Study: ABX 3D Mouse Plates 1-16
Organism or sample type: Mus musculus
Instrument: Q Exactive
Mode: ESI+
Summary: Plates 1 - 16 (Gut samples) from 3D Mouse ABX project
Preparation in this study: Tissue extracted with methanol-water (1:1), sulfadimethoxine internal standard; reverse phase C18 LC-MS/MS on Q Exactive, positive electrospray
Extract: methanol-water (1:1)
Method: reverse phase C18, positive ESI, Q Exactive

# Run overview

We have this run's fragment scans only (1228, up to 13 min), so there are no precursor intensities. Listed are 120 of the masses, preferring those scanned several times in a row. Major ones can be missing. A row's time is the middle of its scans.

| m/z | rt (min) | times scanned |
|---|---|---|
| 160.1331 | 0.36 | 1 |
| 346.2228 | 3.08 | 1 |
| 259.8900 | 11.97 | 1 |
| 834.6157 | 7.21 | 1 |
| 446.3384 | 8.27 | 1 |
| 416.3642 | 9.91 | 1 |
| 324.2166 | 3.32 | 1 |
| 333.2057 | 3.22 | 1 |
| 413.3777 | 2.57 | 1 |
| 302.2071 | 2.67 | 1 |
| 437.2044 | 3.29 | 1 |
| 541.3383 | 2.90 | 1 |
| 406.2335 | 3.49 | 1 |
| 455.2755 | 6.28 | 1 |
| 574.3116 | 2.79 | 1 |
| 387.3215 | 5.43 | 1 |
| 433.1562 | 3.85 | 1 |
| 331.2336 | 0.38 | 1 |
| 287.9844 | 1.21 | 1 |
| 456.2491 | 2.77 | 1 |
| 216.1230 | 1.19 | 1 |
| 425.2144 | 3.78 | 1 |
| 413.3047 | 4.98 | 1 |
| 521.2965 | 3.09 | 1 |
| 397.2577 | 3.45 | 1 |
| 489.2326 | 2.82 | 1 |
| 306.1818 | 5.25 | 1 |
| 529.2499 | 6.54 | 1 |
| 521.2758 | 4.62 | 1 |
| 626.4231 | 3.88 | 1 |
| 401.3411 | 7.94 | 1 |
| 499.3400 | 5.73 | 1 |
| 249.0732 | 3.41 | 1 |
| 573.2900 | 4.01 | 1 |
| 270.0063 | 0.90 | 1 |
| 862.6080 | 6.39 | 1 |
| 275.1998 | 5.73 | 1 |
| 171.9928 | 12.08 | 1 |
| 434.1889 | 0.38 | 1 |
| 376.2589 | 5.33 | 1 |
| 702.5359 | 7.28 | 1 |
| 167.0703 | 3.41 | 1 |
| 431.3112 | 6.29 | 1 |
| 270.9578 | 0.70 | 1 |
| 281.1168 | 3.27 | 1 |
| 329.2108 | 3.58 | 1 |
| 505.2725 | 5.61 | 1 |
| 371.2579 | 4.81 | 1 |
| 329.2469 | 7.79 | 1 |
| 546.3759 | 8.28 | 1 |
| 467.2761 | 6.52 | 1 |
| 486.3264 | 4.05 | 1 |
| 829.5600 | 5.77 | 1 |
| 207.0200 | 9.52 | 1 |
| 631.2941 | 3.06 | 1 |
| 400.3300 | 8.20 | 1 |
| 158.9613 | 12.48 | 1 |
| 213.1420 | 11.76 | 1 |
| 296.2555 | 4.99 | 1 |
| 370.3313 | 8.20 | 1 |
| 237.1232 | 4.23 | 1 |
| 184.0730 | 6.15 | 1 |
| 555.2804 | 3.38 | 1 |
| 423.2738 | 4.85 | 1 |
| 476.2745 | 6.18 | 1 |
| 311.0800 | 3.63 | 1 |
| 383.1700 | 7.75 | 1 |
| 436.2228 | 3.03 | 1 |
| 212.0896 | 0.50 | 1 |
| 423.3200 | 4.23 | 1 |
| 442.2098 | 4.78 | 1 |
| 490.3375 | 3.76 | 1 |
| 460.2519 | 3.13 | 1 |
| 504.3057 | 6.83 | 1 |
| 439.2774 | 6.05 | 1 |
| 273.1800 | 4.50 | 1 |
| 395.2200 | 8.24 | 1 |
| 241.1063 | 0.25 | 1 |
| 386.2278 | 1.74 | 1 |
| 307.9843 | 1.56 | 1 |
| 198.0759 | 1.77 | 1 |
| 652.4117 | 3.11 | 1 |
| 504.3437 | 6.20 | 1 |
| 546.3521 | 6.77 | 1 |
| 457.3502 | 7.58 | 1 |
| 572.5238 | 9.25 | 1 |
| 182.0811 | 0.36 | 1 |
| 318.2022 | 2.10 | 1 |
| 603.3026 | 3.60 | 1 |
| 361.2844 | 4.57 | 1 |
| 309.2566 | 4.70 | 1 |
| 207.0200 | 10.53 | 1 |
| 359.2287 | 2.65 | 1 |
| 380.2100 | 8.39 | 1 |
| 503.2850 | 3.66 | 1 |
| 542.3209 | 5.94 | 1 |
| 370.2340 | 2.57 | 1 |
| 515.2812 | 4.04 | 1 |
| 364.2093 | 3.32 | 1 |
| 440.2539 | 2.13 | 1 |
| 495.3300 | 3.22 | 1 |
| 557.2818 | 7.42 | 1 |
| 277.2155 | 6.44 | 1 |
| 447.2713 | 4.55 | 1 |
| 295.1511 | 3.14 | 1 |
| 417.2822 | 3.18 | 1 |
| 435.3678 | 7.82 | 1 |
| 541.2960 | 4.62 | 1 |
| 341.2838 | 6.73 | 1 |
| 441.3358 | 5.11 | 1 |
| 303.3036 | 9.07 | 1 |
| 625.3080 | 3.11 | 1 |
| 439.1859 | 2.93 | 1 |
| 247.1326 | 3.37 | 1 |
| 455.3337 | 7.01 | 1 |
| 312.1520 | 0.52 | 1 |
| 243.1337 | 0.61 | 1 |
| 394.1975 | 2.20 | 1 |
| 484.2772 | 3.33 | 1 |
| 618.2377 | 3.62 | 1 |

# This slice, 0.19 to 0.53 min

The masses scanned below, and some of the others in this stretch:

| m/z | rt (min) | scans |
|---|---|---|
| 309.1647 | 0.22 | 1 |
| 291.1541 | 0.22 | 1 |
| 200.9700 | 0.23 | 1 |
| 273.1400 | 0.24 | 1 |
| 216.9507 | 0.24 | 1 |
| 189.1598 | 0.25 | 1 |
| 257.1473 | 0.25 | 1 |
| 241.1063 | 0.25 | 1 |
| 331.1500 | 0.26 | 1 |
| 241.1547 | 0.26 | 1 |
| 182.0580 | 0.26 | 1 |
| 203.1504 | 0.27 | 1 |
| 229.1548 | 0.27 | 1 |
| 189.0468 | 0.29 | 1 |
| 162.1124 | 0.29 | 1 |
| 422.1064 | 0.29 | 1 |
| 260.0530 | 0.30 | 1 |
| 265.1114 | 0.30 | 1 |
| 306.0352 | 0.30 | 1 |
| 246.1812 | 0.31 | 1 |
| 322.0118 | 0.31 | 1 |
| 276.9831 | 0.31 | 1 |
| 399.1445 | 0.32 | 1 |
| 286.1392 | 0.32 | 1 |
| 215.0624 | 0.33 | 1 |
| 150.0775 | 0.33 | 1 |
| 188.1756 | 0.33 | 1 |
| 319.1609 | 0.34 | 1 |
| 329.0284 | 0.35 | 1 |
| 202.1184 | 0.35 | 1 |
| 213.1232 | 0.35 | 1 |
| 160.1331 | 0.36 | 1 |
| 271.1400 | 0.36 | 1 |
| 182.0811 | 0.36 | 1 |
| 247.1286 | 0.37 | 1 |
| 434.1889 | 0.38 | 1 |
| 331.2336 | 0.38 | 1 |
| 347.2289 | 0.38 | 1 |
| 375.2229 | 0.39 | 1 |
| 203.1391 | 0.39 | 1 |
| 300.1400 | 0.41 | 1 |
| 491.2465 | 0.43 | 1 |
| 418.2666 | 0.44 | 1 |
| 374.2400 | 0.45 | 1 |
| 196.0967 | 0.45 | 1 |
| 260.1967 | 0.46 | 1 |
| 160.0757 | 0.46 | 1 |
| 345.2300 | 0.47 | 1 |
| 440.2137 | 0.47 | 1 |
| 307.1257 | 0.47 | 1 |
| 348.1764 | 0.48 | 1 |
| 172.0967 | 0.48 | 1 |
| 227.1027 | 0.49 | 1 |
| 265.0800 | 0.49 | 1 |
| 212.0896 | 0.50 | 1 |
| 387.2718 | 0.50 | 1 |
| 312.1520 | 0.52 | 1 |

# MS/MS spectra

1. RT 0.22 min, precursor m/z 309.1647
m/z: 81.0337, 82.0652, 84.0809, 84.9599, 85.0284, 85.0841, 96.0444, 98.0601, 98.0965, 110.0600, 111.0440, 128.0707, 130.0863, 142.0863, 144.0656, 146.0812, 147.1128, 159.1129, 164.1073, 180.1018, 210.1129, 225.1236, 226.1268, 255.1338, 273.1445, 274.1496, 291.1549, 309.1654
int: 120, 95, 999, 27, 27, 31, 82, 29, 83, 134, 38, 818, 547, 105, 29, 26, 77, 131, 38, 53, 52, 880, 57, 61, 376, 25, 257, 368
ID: Assigned product ions: 225.1236 C11H17N2O3+, 128.0707 C6H10NO2+, 84.0809 C5H10N+. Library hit: fructosyl-lysine; C12H24N2O7; [M+H]+; NC(CCCCNCC(=O)C(O)C(O)C(O)CO)C(=O)O. Compound class: Organic acids and derivatives > Carboxylic acids and derivatives.

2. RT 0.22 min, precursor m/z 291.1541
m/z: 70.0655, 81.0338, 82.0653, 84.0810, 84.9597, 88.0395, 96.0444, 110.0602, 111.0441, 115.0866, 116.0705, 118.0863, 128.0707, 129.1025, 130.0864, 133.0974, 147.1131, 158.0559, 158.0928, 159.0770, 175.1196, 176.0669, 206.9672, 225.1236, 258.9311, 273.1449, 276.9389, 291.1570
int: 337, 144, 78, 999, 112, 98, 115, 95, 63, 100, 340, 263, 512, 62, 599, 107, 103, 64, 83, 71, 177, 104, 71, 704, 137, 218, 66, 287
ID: Elutes with scan 1, and the two masses fit one molecule, C12H24N2O7, as [M+H]+ there and [M+H-H2O]+ here. That would make the ion C12H23N2O6+.

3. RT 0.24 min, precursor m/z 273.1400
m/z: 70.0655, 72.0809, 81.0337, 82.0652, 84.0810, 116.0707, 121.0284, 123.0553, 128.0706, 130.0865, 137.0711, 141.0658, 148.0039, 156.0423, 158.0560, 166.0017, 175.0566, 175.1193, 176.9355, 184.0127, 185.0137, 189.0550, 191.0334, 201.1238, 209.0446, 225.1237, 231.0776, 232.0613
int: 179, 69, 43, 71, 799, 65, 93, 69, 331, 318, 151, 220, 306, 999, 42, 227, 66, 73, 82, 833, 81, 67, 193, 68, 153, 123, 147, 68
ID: Small ions: 137.0711 C7H9N2O+, 130.0865 C6H12NO2+, 84.0810 C5H10N+, 82.0652 C5H8N+, 70.0655 C4H8N+. Commonly read as 84.0810 (lysine or pipecolate immonium), 70.0655 (proline immonium), though other structures fit.

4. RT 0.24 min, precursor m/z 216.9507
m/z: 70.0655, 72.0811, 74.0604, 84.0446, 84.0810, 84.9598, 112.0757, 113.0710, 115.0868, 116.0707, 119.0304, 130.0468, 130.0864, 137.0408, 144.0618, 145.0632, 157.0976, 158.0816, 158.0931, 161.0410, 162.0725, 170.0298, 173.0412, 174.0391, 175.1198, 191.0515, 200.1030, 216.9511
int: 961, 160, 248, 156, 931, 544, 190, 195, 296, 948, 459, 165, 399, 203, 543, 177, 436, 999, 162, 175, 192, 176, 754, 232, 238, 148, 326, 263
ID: Likely inorganic or metal-containing ion. A better scan would help confirm this. (p = 0.78)

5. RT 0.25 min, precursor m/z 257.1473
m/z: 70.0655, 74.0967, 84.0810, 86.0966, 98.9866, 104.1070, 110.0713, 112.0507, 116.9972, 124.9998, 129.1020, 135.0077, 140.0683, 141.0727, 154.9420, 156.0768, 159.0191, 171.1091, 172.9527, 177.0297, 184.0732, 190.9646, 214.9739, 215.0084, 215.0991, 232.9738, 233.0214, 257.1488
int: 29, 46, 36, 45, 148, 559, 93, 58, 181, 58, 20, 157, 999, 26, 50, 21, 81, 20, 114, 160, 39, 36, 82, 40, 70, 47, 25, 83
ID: Ion formula C10H22N2NaO4+; adduct and structure open. A better scan would help confirm this. (p = 0.96)

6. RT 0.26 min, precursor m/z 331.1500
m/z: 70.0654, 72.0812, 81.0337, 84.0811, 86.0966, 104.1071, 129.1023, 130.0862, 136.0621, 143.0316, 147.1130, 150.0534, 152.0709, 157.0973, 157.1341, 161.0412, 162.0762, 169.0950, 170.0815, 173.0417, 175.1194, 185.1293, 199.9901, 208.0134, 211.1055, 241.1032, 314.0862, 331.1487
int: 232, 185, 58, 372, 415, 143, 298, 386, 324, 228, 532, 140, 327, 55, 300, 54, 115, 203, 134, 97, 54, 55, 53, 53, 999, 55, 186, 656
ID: Candidate ion formulas, none certain: C14H23N2O7+ 0.76. If right, neutral C14H22N2O7, [M+H]+. Under C14H23N2O7+: fragments: 147.1130 C6H15N2O2+, 86.0966 C5H12N+.

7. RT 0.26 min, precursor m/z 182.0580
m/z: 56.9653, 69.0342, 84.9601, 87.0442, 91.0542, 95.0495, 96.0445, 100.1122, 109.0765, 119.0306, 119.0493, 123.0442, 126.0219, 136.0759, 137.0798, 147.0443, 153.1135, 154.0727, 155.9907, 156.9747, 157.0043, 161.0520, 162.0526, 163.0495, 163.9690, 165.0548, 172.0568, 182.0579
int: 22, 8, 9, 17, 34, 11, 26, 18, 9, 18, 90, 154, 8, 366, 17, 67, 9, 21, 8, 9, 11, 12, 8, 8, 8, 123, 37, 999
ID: Small ions: 123.0442 C7H7O2+, 96.0445 C5H6NO+, 91.0542 C7H7+.

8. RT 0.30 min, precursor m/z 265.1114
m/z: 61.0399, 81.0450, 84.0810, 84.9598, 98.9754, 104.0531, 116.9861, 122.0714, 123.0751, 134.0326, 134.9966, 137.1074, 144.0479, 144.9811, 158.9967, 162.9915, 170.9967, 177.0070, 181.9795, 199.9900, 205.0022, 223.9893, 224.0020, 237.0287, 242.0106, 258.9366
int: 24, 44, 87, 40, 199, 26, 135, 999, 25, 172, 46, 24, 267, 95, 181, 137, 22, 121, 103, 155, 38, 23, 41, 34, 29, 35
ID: Peaks explained: 144.0479 C6H10NOS+, 122.0714 C6H8N3+. Ion formula C12H17N4OS+; adduct and structure open. (p = 1.00) Likely class: Diazines.

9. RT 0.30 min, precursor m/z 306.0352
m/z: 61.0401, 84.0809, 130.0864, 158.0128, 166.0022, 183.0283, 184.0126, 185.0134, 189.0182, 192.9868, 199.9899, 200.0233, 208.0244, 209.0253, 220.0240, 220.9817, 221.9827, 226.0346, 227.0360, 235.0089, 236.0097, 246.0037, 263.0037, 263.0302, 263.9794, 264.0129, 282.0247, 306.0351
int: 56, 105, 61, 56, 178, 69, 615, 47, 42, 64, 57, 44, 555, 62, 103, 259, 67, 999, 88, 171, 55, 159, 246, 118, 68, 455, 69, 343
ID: Neutral losses: HNCO to 263.0302. Small ions: 84.0809 C5H10N+.

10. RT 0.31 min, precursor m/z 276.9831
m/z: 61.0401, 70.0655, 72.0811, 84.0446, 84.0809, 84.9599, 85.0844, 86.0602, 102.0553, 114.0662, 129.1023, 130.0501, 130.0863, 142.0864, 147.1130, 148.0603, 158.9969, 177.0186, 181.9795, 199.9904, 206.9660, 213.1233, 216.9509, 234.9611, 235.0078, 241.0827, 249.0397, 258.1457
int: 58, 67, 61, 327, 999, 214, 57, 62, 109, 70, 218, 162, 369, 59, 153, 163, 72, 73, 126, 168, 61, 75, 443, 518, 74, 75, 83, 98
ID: Small ions: 72.0811 C4H10N+, 70.0655 C4H8N+.

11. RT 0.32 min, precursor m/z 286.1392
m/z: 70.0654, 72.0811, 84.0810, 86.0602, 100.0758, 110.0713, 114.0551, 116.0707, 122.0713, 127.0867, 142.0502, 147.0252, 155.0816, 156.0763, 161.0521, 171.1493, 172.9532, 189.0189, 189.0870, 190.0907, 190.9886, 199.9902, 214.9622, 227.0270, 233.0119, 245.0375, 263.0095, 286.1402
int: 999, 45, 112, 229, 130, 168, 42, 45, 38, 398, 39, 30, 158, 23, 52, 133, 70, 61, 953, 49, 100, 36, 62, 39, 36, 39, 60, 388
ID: Assigned ions: 189.0870 C7H13N2O4+, 127.0867 C6H11N2O+, 70.0654 C4H8N+. Likely formula C12H19N3O5 ([M+H]+, ion C12H20N3O5+). (p = 0.95). Likely class: Carboxylic acids and derivatives.
Possible structures for C12H19N3O5 [M+H]+ (probability): 25% Glycyl-prolyl-hydroxyproline, NCC(=O)N1CCCC1C(=O)N1CC(O)CC1C(=O)O; 8% O=C(O)CNC(=O)C1CC(O)CN1C(=O)C1CCCN1; 7% O=C(NCC(=O)N1CC(O)CC1C(=O)O)C1CCCN1 (in silico); 60% something else

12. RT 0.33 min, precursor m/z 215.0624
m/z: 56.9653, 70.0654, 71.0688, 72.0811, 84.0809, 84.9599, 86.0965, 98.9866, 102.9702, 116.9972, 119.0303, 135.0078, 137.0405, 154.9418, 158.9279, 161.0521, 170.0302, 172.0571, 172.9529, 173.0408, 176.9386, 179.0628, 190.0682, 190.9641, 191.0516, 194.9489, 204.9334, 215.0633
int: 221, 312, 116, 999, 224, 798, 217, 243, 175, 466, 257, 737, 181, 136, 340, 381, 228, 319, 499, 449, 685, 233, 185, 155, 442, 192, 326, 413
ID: Neutral losses: HNCO to 172.0571.

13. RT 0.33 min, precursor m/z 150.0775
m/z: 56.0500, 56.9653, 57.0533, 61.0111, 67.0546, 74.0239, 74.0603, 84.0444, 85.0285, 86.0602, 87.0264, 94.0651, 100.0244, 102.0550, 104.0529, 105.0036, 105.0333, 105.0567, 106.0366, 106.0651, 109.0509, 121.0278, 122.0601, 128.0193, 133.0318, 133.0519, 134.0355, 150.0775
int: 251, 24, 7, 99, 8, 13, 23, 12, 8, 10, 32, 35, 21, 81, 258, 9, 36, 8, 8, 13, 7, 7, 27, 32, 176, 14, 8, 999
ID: Assigned ions: 133.0519 C6H5N4+, 56.0500 C3H6N+. Best ion formula, uncertain: C6H8N5+.

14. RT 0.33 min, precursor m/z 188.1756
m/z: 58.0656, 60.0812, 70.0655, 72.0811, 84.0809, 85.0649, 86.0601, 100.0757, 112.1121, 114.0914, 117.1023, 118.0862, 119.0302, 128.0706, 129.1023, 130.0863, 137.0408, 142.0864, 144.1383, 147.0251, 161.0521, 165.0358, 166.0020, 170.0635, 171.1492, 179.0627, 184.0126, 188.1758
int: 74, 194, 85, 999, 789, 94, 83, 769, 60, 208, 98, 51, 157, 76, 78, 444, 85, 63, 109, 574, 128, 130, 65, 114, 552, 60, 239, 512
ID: Assigned product ions: 84.0809 C5H10N+, 72.0811 C4H10N+. Likely formula C9H21N3O ([M+H]+, ion C9H22N3O+). (p = 0.89).
Possible structures for C9H21N3O [M+H]+ (probability): 18% N1-Acetylspermidine, CC(=O)NCCCNCCCCN; 82% something else

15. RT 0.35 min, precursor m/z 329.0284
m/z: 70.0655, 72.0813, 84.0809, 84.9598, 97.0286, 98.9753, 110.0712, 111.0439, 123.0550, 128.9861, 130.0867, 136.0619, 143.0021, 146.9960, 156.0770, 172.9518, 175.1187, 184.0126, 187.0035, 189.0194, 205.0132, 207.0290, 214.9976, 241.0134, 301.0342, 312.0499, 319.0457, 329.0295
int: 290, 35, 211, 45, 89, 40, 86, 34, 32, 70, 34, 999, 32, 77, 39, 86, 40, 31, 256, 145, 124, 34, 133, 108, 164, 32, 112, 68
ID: Neutral losses: CO to 301.0342. Small ions: 110.0712 C5H8N3+, 97.0286 C5H5O2+, 84.0809 C5H10N+, 70.0655 C4H8N+. Commonly read as 84.0809 (lysine or pipecolate immonium), 70.0655 (proline immonium), though other structures fit.

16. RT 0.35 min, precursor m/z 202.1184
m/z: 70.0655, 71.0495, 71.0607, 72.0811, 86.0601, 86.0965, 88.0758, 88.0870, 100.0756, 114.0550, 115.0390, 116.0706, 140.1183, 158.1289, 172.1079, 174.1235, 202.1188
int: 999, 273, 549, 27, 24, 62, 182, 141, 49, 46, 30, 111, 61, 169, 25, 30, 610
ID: Assigned product ions: 158.1289 C7H16N3O+, 140.1183 C7H14N3+, 114.0550 C5H8NO2+, 88.0870 C3H10N3+, 71.0607 C3H7N2+, 70.0655 C4H8N+. Tentative: 2-Oxo-5-(3,3-dimethylguanidine-1-yl)pentanoic acid (C8H15N3O3, [M+H]+), CN(C)C(=N)NCCCC(=O)C(=O)O, or a close isomer.

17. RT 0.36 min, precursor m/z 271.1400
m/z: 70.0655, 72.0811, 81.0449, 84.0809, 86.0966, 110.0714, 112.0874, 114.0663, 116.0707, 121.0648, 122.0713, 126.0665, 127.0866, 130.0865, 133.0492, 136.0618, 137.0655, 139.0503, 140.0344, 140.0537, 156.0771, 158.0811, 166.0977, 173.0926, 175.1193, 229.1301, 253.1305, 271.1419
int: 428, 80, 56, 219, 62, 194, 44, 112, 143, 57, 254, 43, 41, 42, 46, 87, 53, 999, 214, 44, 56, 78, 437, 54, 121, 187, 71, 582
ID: Fragments: 166.0977 C8H12N3O+, 139.0503 C6H7N2O2+, 70.0655 C4H8N+. Likely formula C11H18N4O4 ([M+H]+, ion C11H19N4O4+). (p = 0.90). Likely class: Carboxylic acids and derivatives.
Possible structures for C11H18N4O4 [M+H]+ (probability): 19% CC(=O)NC(CCCN=C1NC(=O)C(C)N1)C(=O)O (in silico); 81% something else

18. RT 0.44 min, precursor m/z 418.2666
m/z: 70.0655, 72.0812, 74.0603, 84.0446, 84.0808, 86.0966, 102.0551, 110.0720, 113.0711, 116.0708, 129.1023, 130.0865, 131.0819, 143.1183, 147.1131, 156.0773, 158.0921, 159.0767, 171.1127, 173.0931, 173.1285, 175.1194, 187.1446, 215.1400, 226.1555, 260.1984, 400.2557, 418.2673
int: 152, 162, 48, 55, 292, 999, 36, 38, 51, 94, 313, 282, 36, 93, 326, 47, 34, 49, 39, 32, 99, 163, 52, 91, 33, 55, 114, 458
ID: Assigned product ions: 147.1131 C6H15N2O2+, 129.1023 C6H13N2O+, 86.0966 C5H12N+. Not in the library, but it fragments like glutaminylleucyllysine (CC(C)CC(NC(=O)C(N)CCC(N)=O)C(=O)NC(CCCCN)C(=O)O) offset by +30.0106 = +CH2O. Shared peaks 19, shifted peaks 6. Formula C18H35N5O6, [M+H]+. The link is tentative.

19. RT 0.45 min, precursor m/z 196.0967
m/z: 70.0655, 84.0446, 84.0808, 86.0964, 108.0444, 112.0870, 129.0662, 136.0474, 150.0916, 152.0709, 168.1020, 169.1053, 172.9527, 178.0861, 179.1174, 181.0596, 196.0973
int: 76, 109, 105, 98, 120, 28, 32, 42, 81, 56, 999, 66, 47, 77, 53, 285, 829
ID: Peaks explained: 178.0861 C10H12NO2+, 168.1020 C9H14NO2+, 150.0916 C9H12NO+, 108.0444 C6H6NO+, 84.0808 C5H10N+, 84.0446 C4H6NO+. Likely formula C10H13NO3 ([M+H]+, ion C10H14NO3+). (p = 0.90). Likely class: Pyridines and derivatives.
Possible structures for C10H13NO3 [M+H]+ (probability): 16% 5-(1-hydroxybutyl)pyridine-2-carboxylic acid, CCCC(O)c1ccc(C(=O)O)nc1; 7% 5-(2-hydroxybutyl)pyridine-2-carboxylic acid, CCC(O)Cc1ccc(C(=O)O)nc1; 77% something else

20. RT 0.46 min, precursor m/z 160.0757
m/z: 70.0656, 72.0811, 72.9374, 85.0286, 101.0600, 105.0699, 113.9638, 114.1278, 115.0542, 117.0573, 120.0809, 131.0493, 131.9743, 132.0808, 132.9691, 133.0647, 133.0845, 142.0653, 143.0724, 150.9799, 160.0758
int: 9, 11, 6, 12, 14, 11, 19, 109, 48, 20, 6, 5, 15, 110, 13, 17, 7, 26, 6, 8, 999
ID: Likely formula C10H9NO ([M+H]+, ion C10H10NO+). (p = 0.76)

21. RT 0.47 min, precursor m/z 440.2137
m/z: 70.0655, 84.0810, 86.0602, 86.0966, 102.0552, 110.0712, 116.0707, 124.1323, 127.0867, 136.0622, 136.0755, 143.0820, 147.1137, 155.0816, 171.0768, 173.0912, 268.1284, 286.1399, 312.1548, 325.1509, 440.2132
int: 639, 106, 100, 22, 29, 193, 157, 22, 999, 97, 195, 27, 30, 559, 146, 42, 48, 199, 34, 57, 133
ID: Assigned ions: 155.0816 C7H11N2O2+, 127.0867 C6H11N2O+, 70.0655 C4H8N+. Likely formula C19H29N5O7 ([M+H]+, ion C19H30N5O7+). (p = 0.99).
Possible structures for C19H29N5O7 [M+H]+ (probability): 48% NCC(=O)N1CCCC1C(=O)N1CC(O)CC1C(=O)NCC(=O)N1CCCC1C(=O)O; 52% something else

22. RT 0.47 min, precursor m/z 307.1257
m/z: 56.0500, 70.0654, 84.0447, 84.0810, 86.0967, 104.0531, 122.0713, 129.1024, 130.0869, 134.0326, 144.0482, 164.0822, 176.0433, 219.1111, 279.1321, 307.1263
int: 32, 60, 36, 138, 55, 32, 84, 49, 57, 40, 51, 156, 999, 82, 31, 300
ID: Best ion formula, uncertain: C13H20N2NaO5+. This ion alone may not settle the call. (p = 0.63)

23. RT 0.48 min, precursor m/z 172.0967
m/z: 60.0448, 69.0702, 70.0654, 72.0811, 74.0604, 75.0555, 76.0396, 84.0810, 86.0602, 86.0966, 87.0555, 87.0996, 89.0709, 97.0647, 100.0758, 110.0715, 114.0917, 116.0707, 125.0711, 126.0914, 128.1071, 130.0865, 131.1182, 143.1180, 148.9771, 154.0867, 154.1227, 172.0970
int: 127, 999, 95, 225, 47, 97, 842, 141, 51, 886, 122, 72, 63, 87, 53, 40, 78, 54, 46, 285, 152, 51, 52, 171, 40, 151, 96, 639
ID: Peaks explained: 86.0966 C5H12N+, 69.0702 C5H9+. Likely formula C8H13NO3 ([M+H]+, ion C8H14NO3+). (p = 0.83) Likely class: Carboxylic acids and derivatives.

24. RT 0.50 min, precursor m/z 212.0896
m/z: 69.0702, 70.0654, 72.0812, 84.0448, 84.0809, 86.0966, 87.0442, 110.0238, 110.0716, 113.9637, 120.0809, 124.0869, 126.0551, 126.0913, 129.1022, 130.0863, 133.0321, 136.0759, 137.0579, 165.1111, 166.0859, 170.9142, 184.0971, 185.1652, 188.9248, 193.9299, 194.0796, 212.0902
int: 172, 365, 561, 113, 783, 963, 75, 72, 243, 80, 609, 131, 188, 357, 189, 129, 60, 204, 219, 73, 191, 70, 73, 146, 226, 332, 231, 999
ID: Best ion formula, uncertain: C8H15NNaO4+. The call may need more than this one scan. (p = 0.52)

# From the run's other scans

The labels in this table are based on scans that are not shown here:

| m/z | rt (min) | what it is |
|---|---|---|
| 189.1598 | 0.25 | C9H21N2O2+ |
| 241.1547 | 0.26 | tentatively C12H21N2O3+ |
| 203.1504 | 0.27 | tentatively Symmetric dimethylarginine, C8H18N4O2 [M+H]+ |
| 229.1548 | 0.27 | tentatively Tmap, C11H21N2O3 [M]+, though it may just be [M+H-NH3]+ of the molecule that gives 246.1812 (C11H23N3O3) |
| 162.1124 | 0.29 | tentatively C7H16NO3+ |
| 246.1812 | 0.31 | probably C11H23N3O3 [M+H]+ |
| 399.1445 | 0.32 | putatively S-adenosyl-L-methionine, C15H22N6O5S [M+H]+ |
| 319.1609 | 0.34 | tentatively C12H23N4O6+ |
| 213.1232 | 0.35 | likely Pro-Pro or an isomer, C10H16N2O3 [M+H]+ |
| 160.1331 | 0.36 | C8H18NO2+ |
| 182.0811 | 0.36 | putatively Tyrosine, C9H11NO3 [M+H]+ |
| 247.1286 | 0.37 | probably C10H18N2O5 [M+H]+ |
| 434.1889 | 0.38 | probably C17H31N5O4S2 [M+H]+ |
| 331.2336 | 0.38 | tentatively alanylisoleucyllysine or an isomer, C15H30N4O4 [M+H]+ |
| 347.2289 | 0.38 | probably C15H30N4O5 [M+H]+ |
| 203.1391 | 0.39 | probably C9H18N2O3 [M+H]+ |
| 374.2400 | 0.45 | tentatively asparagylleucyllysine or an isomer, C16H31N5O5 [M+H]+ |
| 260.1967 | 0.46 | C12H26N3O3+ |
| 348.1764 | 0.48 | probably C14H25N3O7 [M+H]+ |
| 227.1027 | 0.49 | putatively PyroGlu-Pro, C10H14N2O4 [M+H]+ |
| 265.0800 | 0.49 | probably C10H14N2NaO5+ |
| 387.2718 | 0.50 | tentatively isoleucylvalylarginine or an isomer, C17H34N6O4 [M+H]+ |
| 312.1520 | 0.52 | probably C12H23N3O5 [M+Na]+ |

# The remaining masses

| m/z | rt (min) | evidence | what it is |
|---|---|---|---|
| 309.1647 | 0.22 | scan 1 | putatively fructosyl-lysine, C12H24N2O7 [M+H]+ |
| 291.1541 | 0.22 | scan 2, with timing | probably [M+H-H2O]+ of the molecule that gives 309.1647 (putatively fructosyl-lysine) |
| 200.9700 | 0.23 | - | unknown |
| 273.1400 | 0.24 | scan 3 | unknown |
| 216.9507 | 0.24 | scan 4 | probably an inorganic or metal-containing ion |
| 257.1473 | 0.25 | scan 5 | probably C10H22N2NaO4+ |
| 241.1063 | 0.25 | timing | probably [M+K]+ of the molecule that gives 203.1504 (tentatively Symmetric dimethylarginine) |
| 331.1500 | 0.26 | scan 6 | unknown |
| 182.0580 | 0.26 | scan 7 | unknown |
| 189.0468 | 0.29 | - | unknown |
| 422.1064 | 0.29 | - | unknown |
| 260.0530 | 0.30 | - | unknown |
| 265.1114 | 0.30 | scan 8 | C12H17N4OS+ |
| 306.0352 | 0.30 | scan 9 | unknown |
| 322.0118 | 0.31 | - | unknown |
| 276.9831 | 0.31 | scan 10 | unknown |
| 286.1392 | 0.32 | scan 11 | probably C12H19N3O5 [M+H]+ |
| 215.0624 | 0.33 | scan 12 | unknown |
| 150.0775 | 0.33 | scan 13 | tentatively C6H8N5+ |
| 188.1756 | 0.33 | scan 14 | probably C9H21N3O [M+H]+ |
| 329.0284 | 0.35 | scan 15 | unknown |
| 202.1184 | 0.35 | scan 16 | tentatively 2-Oxo-5-(3,3-dimethylguanidine-1-yl)pentanoic acid or an isomer, C8H15N3O3 [M+H]+ |
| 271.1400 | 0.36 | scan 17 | probably C11H18N4O4 [M+H]+ |
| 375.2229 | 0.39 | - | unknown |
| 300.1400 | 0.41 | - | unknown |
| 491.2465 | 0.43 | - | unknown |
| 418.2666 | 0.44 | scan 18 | probably C18H35N5O6 [M+H]+ |
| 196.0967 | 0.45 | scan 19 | probably C10H13NO3 [M+H]+ |
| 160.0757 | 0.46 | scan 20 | probably C10H9NO [M+H]+ |
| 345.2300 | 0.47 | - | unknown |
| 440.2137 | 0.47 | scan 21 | probably C19H29N5O7 [M+H]+ |
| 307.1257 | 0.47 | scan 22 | tentatively C13H20N2NaO5+ |
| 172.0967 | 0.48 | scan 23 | probably C8H13NO3 [M+H]+ |
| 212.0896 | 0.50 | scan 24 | tentatively C8H15NNaO4+ |

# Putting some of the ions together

- At 0.22 min, 2 masses probably come from one molecule, putatively fructosyl-lysine (C12H24N2O7): 309.1647 [M+H]+ and 291.1541 [M+H-H2O]+.
- At 0.27 min, 2 masses probably come from one molecule, tentatively Symmetric dimethylarginine (C8H18N4O2): 203.1504 [M+H]+ and 241.1063 [M+K]+.